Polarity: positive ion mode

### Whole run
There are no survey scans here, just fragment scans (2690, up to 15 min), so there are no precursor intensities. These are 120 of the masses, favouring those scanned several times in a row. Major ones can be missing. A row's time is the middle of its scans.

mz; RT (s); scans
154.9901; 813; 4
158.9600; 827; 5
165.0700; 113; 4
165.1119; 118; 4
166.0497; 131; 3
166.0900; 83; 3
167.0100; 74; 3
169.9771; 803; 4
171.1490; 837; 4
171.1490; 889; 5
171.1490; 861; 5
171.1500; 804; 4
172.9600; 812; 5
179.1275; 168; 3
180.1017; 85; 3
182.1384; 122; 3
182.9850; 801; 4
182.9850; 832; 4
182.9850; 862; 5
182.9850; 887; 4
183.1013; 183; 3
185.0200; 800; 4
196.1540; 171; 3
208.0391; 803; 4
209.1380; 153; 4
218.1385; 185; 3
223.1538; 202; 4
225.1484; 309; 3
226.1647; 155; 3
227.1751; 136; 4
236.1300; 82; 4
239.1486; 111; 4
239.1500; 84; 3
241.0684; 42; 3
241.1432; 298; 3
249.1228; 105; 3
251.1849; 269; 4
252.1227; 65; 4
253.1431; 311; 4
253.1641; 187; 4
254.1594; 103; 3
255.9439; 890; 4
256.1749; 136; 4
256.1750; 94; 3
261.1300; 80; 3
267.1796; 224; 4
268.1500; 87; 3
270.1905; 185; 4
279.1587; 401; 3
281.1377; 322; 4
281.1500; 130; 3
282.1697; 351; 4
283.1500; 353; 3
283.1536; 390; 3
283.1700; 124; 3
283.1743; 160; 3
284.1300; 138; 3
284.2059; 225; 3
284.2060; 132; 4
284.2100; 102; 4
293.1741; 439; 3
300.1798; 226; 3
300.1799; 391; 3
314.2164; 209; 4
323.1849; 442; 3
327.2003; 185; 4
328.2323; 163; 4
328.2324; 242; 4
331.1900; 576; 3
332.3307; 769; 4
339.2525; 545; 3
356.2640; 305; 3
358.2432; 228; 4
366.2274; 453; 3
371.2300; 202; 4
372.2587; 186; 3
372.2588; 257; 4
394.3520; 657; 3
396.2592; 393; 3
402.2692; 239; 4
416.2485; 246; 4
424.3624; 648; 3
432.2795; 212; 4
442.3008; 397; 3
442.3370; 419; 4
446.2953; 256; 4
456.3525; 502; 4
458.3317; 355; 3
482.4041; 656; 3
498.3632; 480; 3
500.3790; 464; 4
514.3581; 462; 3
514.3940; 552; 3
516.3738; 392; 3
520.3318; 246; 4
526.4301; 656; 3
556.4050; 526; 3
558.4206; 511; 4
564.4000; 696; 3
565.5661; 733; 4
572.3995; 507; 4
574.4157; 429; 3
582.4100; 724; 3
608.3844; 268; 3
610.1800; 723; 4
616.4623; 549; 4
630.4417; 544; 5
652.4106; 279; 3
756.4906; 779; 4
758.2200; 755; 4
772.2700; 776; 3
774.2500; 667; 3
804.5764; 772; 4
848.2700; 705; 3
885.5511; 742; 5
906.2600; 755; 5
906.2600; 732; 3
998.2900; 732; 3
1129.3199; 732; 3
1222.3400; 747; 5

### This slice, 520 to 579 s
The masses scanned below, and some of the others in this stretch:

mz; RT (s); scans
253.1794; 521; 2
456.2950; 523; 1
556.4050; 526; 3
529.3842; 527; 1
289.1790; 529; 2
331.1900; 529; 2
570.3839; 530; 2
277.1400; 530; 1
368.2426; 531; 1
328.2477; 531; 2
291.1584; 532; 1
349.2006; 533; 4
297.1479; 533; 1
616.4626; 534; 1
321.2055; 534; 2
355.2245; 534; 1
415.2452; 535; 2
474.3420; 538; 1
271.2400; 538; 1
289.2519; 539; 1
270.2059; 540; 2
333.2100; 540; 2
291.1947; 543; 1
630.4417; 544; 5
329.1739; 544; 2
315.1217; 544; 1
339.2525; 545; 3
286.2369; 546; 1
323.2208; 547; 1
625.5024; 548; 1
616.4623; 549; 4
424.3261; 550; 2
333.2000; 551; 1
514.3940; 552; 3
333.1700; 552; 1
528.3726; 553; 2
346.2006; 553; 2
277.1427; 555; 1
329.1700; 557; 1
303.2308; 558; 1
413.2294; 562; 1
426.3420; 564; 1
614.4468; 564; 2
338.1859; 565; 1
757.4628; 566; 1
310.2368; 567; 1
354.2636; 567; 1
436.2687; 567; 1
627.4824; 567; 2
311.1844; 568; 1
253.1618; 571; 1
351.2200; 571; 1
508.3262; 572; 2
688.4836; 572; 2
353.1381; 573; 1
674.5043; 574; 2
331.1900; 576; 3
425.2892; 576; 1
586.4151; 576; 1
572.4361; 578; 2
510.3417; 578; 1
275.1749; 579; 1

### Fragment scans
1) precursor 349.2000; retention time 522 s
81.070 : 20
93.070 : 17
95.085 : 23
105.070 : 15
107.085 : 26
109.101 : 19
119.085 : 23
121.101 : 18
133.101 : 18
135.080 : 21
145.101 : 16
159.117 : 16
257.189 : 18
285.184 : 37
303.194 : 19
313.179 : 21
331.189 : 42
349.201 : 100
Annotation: Likely formula C20H28O5 ([M+H]+, ion C20H29O5+). Estimated probability 0.86.
Annotated peaks: 81.070 C6H9+ | 93.070 C7H9+ | 95.085 C7H11+ | 105.070 C8H9+ | 107.085 C8H11+ | 109.101 C8H13+ | 119.085 C9H11+ | 135.080 C9H11O+ | 257.189 C18H25O+ | 285.184 C19H25O2+ | 303.194 C19H27O3+ | 313.179 C20H25O3+ | 331.189 C20H27O4+ | 349.201 C20H29O5+ precursor

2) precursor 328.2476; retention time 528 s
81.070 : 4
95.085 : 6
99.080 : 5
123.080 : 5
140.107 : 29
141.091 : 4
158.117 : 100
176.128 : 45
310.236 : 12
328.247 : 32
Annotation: [M+H]+ of C18H33NO4; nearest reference CC(C)CC1NC(=O)CCCCCCCC(C)OC(=O)CC1O, or a close isomer.
Annotated peaks: 123.080 C8H11O+ | 140.107 C8H14NO+ | 158.117 C8H16NO2+ | 176.128 C8H18NO3+ | 310.236 C18H32NO3+ | 328.247 C18H34NO4+ precursor

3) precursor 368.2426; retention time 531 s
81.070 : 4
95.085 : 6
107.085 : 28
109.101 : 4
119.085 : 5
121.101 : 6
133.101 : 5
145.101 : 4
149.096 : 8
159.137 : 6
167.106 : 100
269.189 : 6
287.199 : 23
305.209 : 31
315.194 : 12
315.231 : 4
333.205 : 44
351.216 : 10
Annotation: The ion is C20H34NO5+. Estimated probability 1.00.
Annotated peaks: 81.070 C6H9+ | 95.085 C7H11+ | 107.085 C8H11+ | 109.101 C8H13+ | 119.085 C9H11+ | 149.096 C10H13O+ | 159.137 C9H19O2+ | 167.106 C10H15O2+ | 269.189 C19H25O+ | 287.199 C19H27O2+ | 305.209 C19H29O3+ | 315.194 C20H27O3+ | 333.205 C20H29O4+ | 351.216 C20H31O5+

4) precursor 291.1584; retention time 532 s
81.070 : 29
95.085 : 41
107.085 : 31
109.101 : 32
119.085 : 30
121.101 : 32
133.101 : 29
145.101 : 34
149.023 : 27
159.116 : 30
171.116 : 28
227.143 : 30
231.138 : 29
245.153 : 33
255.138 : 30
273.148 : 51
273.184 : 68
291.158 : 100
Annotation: The ion is C17H23O4+. Estimated probability 0.98.
Annotated peaks: 81.070 C6H9+ | 95.085 C7H11+ | 107.085 C8H11+ | 109.101 C8H13+ | 119.085 C9H11+ | 149.023 C8H5O3+ | 171.116 C13H15+ | 227.143 C16H19O+ | 231.138 C15H19O2+ | 245.153 C16H21O2+ | 255.138 C17H19O2+ | 273.148 C17H21O3+ | 291.158 C17H23O4+ precursor

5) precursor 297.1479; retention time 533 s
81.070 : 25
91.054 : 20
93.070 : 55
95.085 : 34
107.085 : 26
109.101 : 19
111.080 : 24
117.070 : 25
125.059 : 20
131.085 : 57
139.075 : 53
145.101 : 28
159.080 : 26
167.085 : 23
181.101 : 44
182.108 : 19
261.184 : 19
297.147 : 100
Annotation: Best ion formula, uncertain: C19H21O3+. Possibly formed in the source. Estimated probability 0.85.
Annotated peaks: 81.070 C6H9+ | 91.054 C7H7+ | 93.070 C7H9+ | 95.085 C7H11+ | 107.085 C8H11+ | 109.101 C8H13+ | 111.080 C7H11O+ | 117.070 C9H9+ | 125.059 C7H9O2+ | 131.085 C10H11+ | 139.075 C8H11O2+ | 159.080 C11H11O+ | 167.085 C13H11+ | 181.101 C14H13+ | 182.108 C14H14+• | 297.147 C19H21O3+ precursor

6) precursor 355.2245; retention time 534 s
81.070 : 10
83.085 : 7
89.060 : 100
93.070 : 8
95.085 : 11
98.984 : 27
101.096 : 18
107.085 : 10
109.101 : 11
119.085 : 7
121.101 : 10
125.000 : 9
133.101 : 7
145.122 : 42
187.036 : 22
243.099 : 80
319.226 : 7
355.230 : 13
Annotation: Likely formula C16H35O6P ([M+H]+, ion C16H36O6P+). Estimated probability 0.82.
Annotated peaks: 81.070 C6H9+ | 83.085 C6H11+ | 89.060 C4H9O2+ | 93.070 C7H9+ | 95.085 C7H11+ | 98.984 H4O4P+ | 101.096 C6H13O+ | 107.085 C8H11+ | 109.101 C8H13+ | 119.085 C9H11+ | 125.000 C2H6O4P+ | 145.122 C8H17O2+ | 187.036 C4H12O6P+ | 243.099 C8H20O6P+
Structure candidates for C16H35O6P [M+H]+, most likely first: 2-(2-butoxyethoxy)ethyl octyl hydrogen phosphate, CCCCCCCCOP(=O)(O)OCCOCCOCCCC, p=0.10 | none of these, p=0.90

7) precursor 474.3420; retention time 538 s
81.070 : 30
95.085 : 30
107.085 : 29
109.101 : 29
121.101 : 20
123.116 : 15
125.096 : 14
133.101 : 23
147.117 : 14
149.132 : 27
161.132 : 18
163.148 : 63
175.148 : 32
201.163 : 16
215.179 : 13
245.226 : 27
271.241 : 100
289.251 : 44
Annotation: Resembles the [M+NH4]+ spectrum of a known compound (C=C1C(OC2OCC(O)C(O)C2O)CC2C(C)(C)C(O)CCC2(C)C1CCC(C)=CCO, m/z 472.3269); the precursor differs by +H2. 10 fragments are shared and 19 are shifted. Ion C25H48NO7+, neutral C25H44O7. The scaffold is a hypothesis.
Annotated peaks: 81.070 C6H9+ | 95.085 C7H11+ | 107.085 C8H11+ | 109.101 C8H13+ | 123.116 C9H15+ | 147.117 C11H15+ | 149.132 C11H17+ | 161.132 C12H17+ | 163.148 C12H19+ | 175.148 C13H19+ | 201.163 C15H21+ | 215.179 C16H23+

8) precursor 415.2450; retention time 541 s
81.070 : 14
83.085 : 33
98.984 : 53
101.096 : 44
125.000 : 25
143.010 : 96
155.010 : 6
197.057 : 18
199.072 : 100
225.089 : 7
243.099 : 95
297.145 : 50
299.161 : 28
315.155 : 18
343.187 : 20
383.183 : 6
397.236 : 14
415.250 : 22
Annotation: Level 3: C18H39O8P | [M+H]+ | CCCCOCCOP(=O)(OCCOCCCC)OCCOCCC(C)O or isomer.
Annotated peaks: 81.070 C6H9+ | 83.085 C6H11+ | 98.984 H4O4P+ | 101.096 C6H13O+ | 125.000 C2H6O4P+ | 143.010 C2H8O5P+ | 155.010 C3H8O5P+ | 197.057 C6H14O5P+ | 199.072 C6H16O5P+ | 225.089 C8H18O5P+ | 243.099 C8H20O6P+ | 297.145 C12H26O6P+ | 299.161 C12H28O6P+ | 315.155 C12H28O7P+ | 343.187 C14H32O7P+

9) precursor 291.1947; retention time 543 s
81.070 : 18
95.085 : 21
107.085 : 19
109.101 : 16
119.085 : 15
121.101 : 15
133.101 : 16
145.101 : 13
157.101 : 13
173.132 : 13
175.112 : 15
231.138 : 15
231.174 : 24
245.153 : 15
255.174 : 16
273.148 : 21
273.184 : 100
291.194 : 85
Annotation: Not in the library, but it fragments like parthenolide (C=C1C(=O)OC2C1CCC(C)=CCCC1(C)OC21) offset by +42.0470 = +C3H6. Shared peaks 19, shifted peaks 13. That gives C18H26O3 ([M+H]+). The link is tentative.
Annotated peaks: 81.070 C6H9+ | 95.085 C7H11+ | 107.085 C8H11+ | 109.101 C8H13+ | 119.085 C9H11+ | 157.101 C12H13+ | 173.132 C13H17+ | 175.112 C12H15O+ | 231.138 C15H19O2+ | 231.174 C16H23O+ | 245.153 C16H21O2+ | 255.174 C18H23O+ | 273.184 C18H25O2+ | 291.194 C18H27O3+ precursor

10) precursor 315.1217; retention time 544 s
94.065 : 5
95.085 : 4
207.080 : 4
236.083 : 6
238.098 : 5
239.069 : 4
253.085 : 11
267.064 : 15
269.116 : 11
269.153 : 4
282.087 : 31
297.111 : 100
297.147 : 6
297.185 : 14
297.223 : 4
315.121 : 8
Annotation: Likely formula C18H18O5 ([M+H]+, ion C18H19O5+). Estimated probability 0.98.
Annotated peaks: 95.085 C7H11+ | 207.080 C15H11O+ | 239.069 C15H11O3+ | 253.085 C16H13O3+ | 267.064 C16H11O4+ | 269.116 C17H17O3+ | 282.087 C17H14O4+• | 297.111 C18H17O4+ | 315.121 C18H19O5+ precursor

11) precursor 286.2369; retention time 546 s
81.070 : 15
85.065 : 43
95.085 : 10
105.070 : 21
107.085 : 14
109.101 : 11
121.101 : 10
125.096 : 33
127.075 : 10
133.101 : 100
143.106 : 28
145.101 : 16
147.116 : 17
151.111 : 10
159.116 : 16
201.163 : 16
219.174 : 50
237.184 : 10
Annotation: Best ion formula, uncertain: C16H32NO3+. Estimated probability 0.65.
Annotated peaks: 81.070 C6H9+ | 85.065 C5H9O+ | 95.085 C7H11+ | 105.070 C8H9+ | 107.085 C8H11+ | 109.101 C8H13+ | 125.096 C8H13O+ | 127.075 C7H11O2+ | 143.106 C8H15O2+ | 147.116 C11H15+ | 151.111 C10H15O+ | 201.163 C15H21+ | 219.174 C15H23O+ | 237.184 C15H25O2+

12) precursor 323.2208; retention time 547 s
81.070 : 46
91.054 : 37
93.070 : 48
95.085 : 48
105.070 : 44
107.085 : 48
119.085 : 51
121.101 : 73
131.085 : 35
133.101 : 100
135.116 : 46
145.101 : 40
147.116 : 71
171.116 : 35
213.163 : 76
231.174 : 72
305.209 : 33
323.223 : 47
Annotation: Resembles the [M+H]+ spectrum of Dihydrotestosterone (CC12CCC3C(CCC4CC(=O)CCC43C)C1CCC2O, m/z 291.2319); the precursor differs by +O2. (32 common, 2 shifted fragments) So [M+H]+ of C19H30O4. The link is tentative.
Annotated peaks: 81.070 C6H9+ | 91.054 C7H7+ | 93.070 C7H9+ | 95.085 C7H11+ | 105.070 C8H9+ | 107.085 C8H11+ | 119.085 C9H11+ | 131.085 C10H11+ | 135.116 C10H15+ | 147.116 C11H15+ | 171.116 C13H15+ | 213.163 C16H21+ | 305.209 C19H29O3+ | 323.223 C19H31O4+ precursor

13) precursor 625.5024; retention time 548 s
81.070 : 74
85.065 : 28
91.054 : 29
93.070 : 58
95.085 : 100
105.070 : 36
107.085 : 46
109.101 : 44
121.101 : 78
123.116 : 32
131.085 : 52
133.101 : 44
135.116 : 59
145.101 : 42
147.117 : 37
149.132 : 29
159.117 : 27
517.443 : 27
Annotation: Best ion formula, uncertain: C37H69O7+. Estimated probability 0.66.
Annotated peaks: 81.070 C6H9+ | 85.065 C5H9O+ | 91.054 C7H7+ | 93.070 C7H9+ | 95.085 C7H11+ | 105.070 C8H9+ | 107.085 C8H11+ | 109.101 C8H13+ | 123.116 C9H15+ | 131.085 C10H11+ | 135.116 C10H15+ | 147.117 C11H15+ | 149.132 C11H17+ | 517.443 C30H61O6+

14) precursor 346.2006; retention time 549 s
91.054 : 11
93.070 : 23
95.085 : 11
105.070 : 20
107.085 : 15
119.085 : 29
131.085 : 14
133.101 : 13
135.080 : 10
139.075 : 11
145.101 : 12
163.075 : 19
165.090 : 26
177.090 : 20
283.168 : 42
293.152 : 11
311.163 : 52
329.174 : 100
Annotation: Likely formula C20H24O4 ([M+NH4]+, ion C20H28NO4+). Estimated probability 0.99.
Annotated peaks: 91.054 C7H7+ | 93.070 C7H9+ | 95.085 C7H11+ | 105.070 C8H9+ | 107.085 C8H11+ | 119.085 C9H11+ | 131.085 C10H11+ | 135.080 C9H11O+ | 139.075 C8H11O2+ | 163.075 C10H11O2+ | 165.090 C10H13O2+ | 177.090 C11H13O2+ | 283.168 C19H23O2+ | 293.152 C20H21O2+ | 311.163 C20H23O3+ | 329.174 C20H25O4+
Structure candidates for C20H24O4 [M+NH4]+, most likely first: CC1CCC2=C(C(=O)OC2)C2C=CC2C1(C)CCC1=CCOC1=O, p=0.10 | Crocetin, CC(C=CC=C(C)C(=O)O)=CC=CC=C(C)C=CC=C(C)C(=O)O, p=0.08 | none of these, p=0.82

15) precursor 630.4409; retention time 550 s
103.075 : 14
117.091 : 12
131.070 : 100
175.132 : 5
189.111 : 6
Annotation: Likely formula C30H60O12 ([M+NH4]+, ion C30H64NO12+). Estimated probability 0.96.
Annotated peaks: 103.075 C5H11O2+ | 117.091 C6H13O2+ | 131.070 C6H11O3+ | 175.132 C9H19O3+ | 189.111 C9H17O4+
Structure candidates for C30H60O12 [M+NH4]+, most likely first: CC(O)COC(C)COC(C)COC(C)COC(C)COC(C)COC(C)COC(C)COC(C)COC(C)C(=O)O (in silico), p=0.09 | CC(O)COC(C)COC(C)COC(C)COC(C)COC(C)COC(C)COC(C)COC(C)COCCC(=O)O, p=0.06 | none of these, p=0.85

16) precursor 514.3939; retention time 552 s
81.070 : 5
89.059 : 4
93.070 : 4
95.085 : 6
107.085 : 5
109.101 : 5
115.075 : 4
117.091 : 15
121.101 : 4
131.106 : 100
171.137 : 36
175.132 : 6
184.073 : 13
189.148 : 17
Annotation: Likely formula C25H52O9 ([M+NH4]+, ion C25H56NO9+). Estimated probability 0.94. Likely class: Organooxygen compounds.
Annotated peaks: 81.070 C6H9+ | 89.059 C4H9O2+ | 93.070 C7H9+ | 95.085 C7H11+ | 107.085 C8H11+ | 109.101 C8H13+ | 115.075 C6H11O2+ | 117.091 C6H13O2+ | 131.106 C7H15O2+ | 171.137 C10H19O2+ | 175.132 C9H19O3+ | 189.148 C10H21O3+

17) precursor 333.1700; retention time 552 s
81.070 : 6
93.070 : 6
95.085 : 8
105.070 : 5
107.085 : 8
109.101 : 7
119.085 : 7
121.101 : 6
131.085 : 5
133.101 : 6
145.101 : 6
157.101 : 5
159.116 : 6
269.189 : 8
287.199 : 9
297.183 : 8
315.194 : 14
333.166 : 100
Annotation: Fragments with one fitting formula: 157.101 C12H13+, 131.085 C10H11+, 119.085 C9H11+, 109.101 C8H13+, 107.085 C8H11+, 105.070 C8H9+, 95.085 C7H11+, 93.070 C7H9+, 81.070 C6H9+.

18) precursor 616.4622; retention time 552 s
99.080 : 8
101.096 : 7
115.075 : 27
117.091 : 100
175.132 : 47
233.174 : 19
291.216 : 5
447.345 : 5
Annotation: [M+NH4]+ of C30H62O11: PPG (10), CC(O)COC(C)COC(C)COC(C)COC(C)COC(C)COC(C)COC(C)COC(C)COC(C)CO, or an isomer much like it. Estimated probability 0.95. Likely class: Organooxygen compounds.
Annotated peaks: 99.080 C6H11O+ | 101.096 C6H13O+ | 115.075 C6H11O2+ | 117.091 C6H13O2+ | 175.132 C9H19O3+ | 233.174 C12H25O4+ | 291.216 C15H31O5+
Structure candidates for C30H62O11 [M+NH4]+, most likely first: PPG (10), CC(O)COC(C)COC(C)COC(C)COC(C)COC(C)COC(C)COC(C)COC(C)COC(C)CO, p=0.48 | CC(O)COC(C)COC(C)COC(C)COC(C)COCC(C)OCC(C)OCC(C)OCC(C)OCC(C)O, p=0.10 | none of these, p=0.42

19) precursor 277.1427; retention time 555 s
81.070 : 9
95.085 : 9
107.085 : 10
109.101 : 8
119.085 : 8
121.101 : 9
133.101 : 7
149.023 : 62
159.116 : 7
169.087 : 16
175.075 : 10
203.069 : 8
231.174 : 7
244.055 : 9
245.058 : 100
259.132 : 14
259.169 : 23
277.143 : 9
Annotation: Best ion formula, uncertain: C16H21O4+.

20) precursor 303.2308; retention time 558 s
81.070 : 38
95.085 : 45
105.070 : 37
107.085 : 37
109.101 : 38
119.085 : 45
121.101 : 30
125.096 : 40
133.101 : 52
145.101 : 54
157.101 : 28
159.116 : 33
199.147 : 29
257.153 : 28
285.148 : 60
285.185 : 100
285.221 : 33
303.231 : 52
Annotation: The ion is C20H31O2+. Estimated probability 0.98.
Annotated peaks: 81.070 C6H9+ | 95.085 C7H11+ | 105.070 C8H9+ | 107.085 C8H11+ | 109.101 C8H13+ | 119.085 C9H11+ | 125.096 C8H13O+ | 157.101 C12H13+ | 199.147 C15H19+ | 285.221 C20H29O+ | 303.231 C20H31O2+ precursor

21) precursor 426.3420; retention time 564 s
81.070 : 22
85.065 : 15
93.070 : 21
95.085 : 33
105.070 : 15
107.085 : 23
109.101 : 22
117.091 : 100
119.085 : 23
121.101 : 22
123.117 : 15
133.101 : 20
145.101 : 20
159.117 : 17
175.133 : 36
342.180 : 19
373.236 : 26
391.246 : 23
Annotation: Fragments with one fitting formula: 123.117 C9H15+, 119.085 C9H11+, 117.091 C6H13O2+, 109.101 C8H13+, 107.085 C8H11+, 105.070 C8H9+, 95.085 C7H11+, 93.070 C7H9+, 85.065 C5H9O+, 81.070 C6H9+.

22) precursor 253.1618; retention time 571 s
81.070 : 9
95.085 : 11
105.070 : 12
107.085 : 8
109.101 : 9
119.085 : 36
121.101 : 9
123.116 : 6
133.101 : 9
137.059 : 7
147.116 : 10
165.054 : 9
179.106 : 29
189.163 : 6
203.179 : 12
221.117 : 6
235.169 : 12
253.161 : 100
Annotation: Best ion formula, uncertain: C15H25OS+. Estimated probability 0.58.
Annotated peaks: 81.070 C6H9+ | 95.085 C7H11+ | 105.070 C8H9+ | 107.085 C8H11+ | 109.101 C8H13+ | 119.085 C9H11+ | 123.116 C9H15+ | 147.116 C11H15+ | 189.163 C14H21+ | 203.179 C15H23+ | 253.161 C15H25OS+ precursor

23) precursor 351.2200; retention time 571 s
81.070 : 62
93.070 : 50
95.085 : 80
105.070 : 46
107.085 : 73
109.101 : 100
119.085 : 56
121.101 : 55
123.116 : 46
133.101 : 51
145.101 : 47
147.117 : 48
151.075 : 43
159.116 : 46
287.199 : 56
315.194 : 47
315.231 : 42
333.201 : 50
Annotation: Fragments with one fitting formula: 151.075 C9H11O2+, 147.117 C11H15+, 123.116 C9H15+, 119.085 C9H11+, 109.101 C8H13+, 107.085 C8H11+, 105.070 C8H9+, 95.085 C7H11+, 93.070 C7H9+, 81.070 C6H9+.

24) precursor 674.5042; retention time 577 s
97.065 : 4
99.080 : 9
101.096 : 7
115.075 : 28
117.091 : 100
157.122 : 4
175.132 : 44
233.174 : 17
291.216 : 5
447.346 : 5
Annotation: Likely PPG (11), CC(O)COC(C)COC(C)COC(C)COC(C)COC(C)COC(C)COC(C)COC(C)COC(C)COC(C)CO (C33H68O12, [M+NH4]+). Estimated probability 0.71.
Annotated peaks: 97.065 C6H9O+ | 99.080 C6H11O+ | 101.096 C6H13O+ | 115.075 C6H11O2+ | 117.091 C6H13O2+ | 157.122 C9H17O2+ | 175.132 C9H19O3+ | 233.174 C12H25O4+ | 291.216 C15H31O5+
Structure candidates for C33H68O12 [M+NH4]+, most likely first: PPG (11), CC(O)COC(C)COC(C)COC(C)COC(C)COC(C)COC(C)COC(C)COC(C)COC(C)COC(C)CO, p=0.71 | none of these, p=0.29

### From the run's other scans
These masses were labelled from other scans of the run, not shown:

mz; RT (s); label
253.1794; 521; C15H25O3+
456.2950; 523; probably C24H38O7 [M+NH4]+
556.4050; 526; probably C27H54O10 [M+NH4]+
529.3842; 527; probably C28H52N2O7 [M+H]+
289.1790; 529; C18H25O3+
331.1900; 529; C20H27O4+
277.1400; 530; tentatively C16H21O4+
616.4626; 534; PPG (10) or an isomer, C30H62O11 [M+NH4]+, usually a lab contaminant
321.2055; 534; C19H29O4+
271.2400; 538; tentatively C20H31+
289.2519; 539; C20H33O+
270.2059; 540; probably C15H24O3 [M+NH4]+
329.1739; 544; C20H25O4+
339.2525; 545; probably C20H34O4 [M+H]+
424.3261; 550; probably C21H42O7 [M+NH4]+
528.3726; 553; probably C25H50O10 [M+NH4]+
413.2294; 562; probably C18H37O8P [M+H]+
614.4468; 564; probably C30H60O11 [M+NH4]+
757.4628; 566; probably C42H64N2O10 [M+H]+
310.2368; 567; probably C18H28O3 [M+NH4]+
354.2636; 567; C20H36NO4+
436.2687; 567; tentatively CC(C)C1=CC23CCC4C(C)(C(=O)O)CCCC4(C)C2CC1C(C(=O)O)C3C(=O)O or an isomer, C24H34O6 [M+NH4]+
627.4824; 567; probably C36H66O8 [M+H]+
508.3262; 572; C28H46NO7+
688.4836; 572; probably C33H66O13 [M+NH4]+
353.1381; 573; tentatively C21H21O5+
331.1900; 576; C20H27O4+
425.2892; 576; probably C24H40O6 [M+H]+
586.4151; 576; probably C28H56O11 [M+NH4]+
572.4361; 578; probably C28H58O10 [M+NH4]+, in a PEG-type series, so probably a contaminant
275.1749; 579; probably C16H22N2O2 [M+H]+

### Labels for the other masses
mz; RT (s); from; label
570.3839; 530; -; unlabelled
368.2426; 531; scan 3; C20H34NO5+
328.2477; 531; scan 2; tentatively CC(C)CC1NC(=O)CCCCCCCC(C)OC(=O)CC1O or an isomer, C18H33NO4 [M+H]+
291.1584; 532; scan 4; C17H23O4+
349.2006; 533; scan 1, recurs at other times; probably C20H28O5 [M+H]+ (perhaps background, or a peak's tail)
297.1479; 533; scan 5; tentatively C19H21O3+
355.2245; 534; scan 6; probably C16H35O6P [M+H]+
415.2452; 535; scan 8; tentatively CCCCOCCOP(=O)(OCCOCCCC)OCCOCCC(C)O or an isomer, C18H39O8P [M+H]+, usually a lab contaminant
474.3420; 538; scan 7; probably C25H44O7 [M+NH4]+
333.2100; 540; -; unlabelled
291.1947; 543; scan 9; probably C18H26O3 [M+H]+
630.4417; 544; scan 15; probably C30H60O12 [M+NH4]+
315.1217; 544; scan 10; probably C18H18O5 [M+H]+
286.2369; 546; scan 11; tentatively C16H32NO3+
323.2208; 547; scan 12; probably C19H30O4 [M+H]+
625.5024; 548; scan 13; tentatively C37H69O7+
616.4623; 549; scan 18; PPG (10) or an isomer, C30H62O11 [M+NH4]+, usually a lab contaminant
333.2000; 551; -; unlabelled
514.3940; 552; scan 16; probably C25H52O9 [M+NH4]+
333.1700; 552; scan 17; unlabelled
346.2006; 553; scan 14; probably C20H24O4 [M+NH4]+
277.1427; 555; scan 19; tentatively C16H21O4+
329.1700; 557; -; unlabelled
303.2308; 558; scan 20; C20H31O2+
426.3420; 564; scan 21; unlabelled
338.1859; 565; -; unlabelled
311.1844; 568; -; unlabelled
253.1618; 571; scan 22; tentatively C15H25OS+
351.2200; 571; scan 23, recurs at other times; unlabelled (perhaps background, or a peak's tail)
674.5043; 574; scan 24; likely PPG (11), C33H68O12 [M+NH4]+, usually a lab contaminant
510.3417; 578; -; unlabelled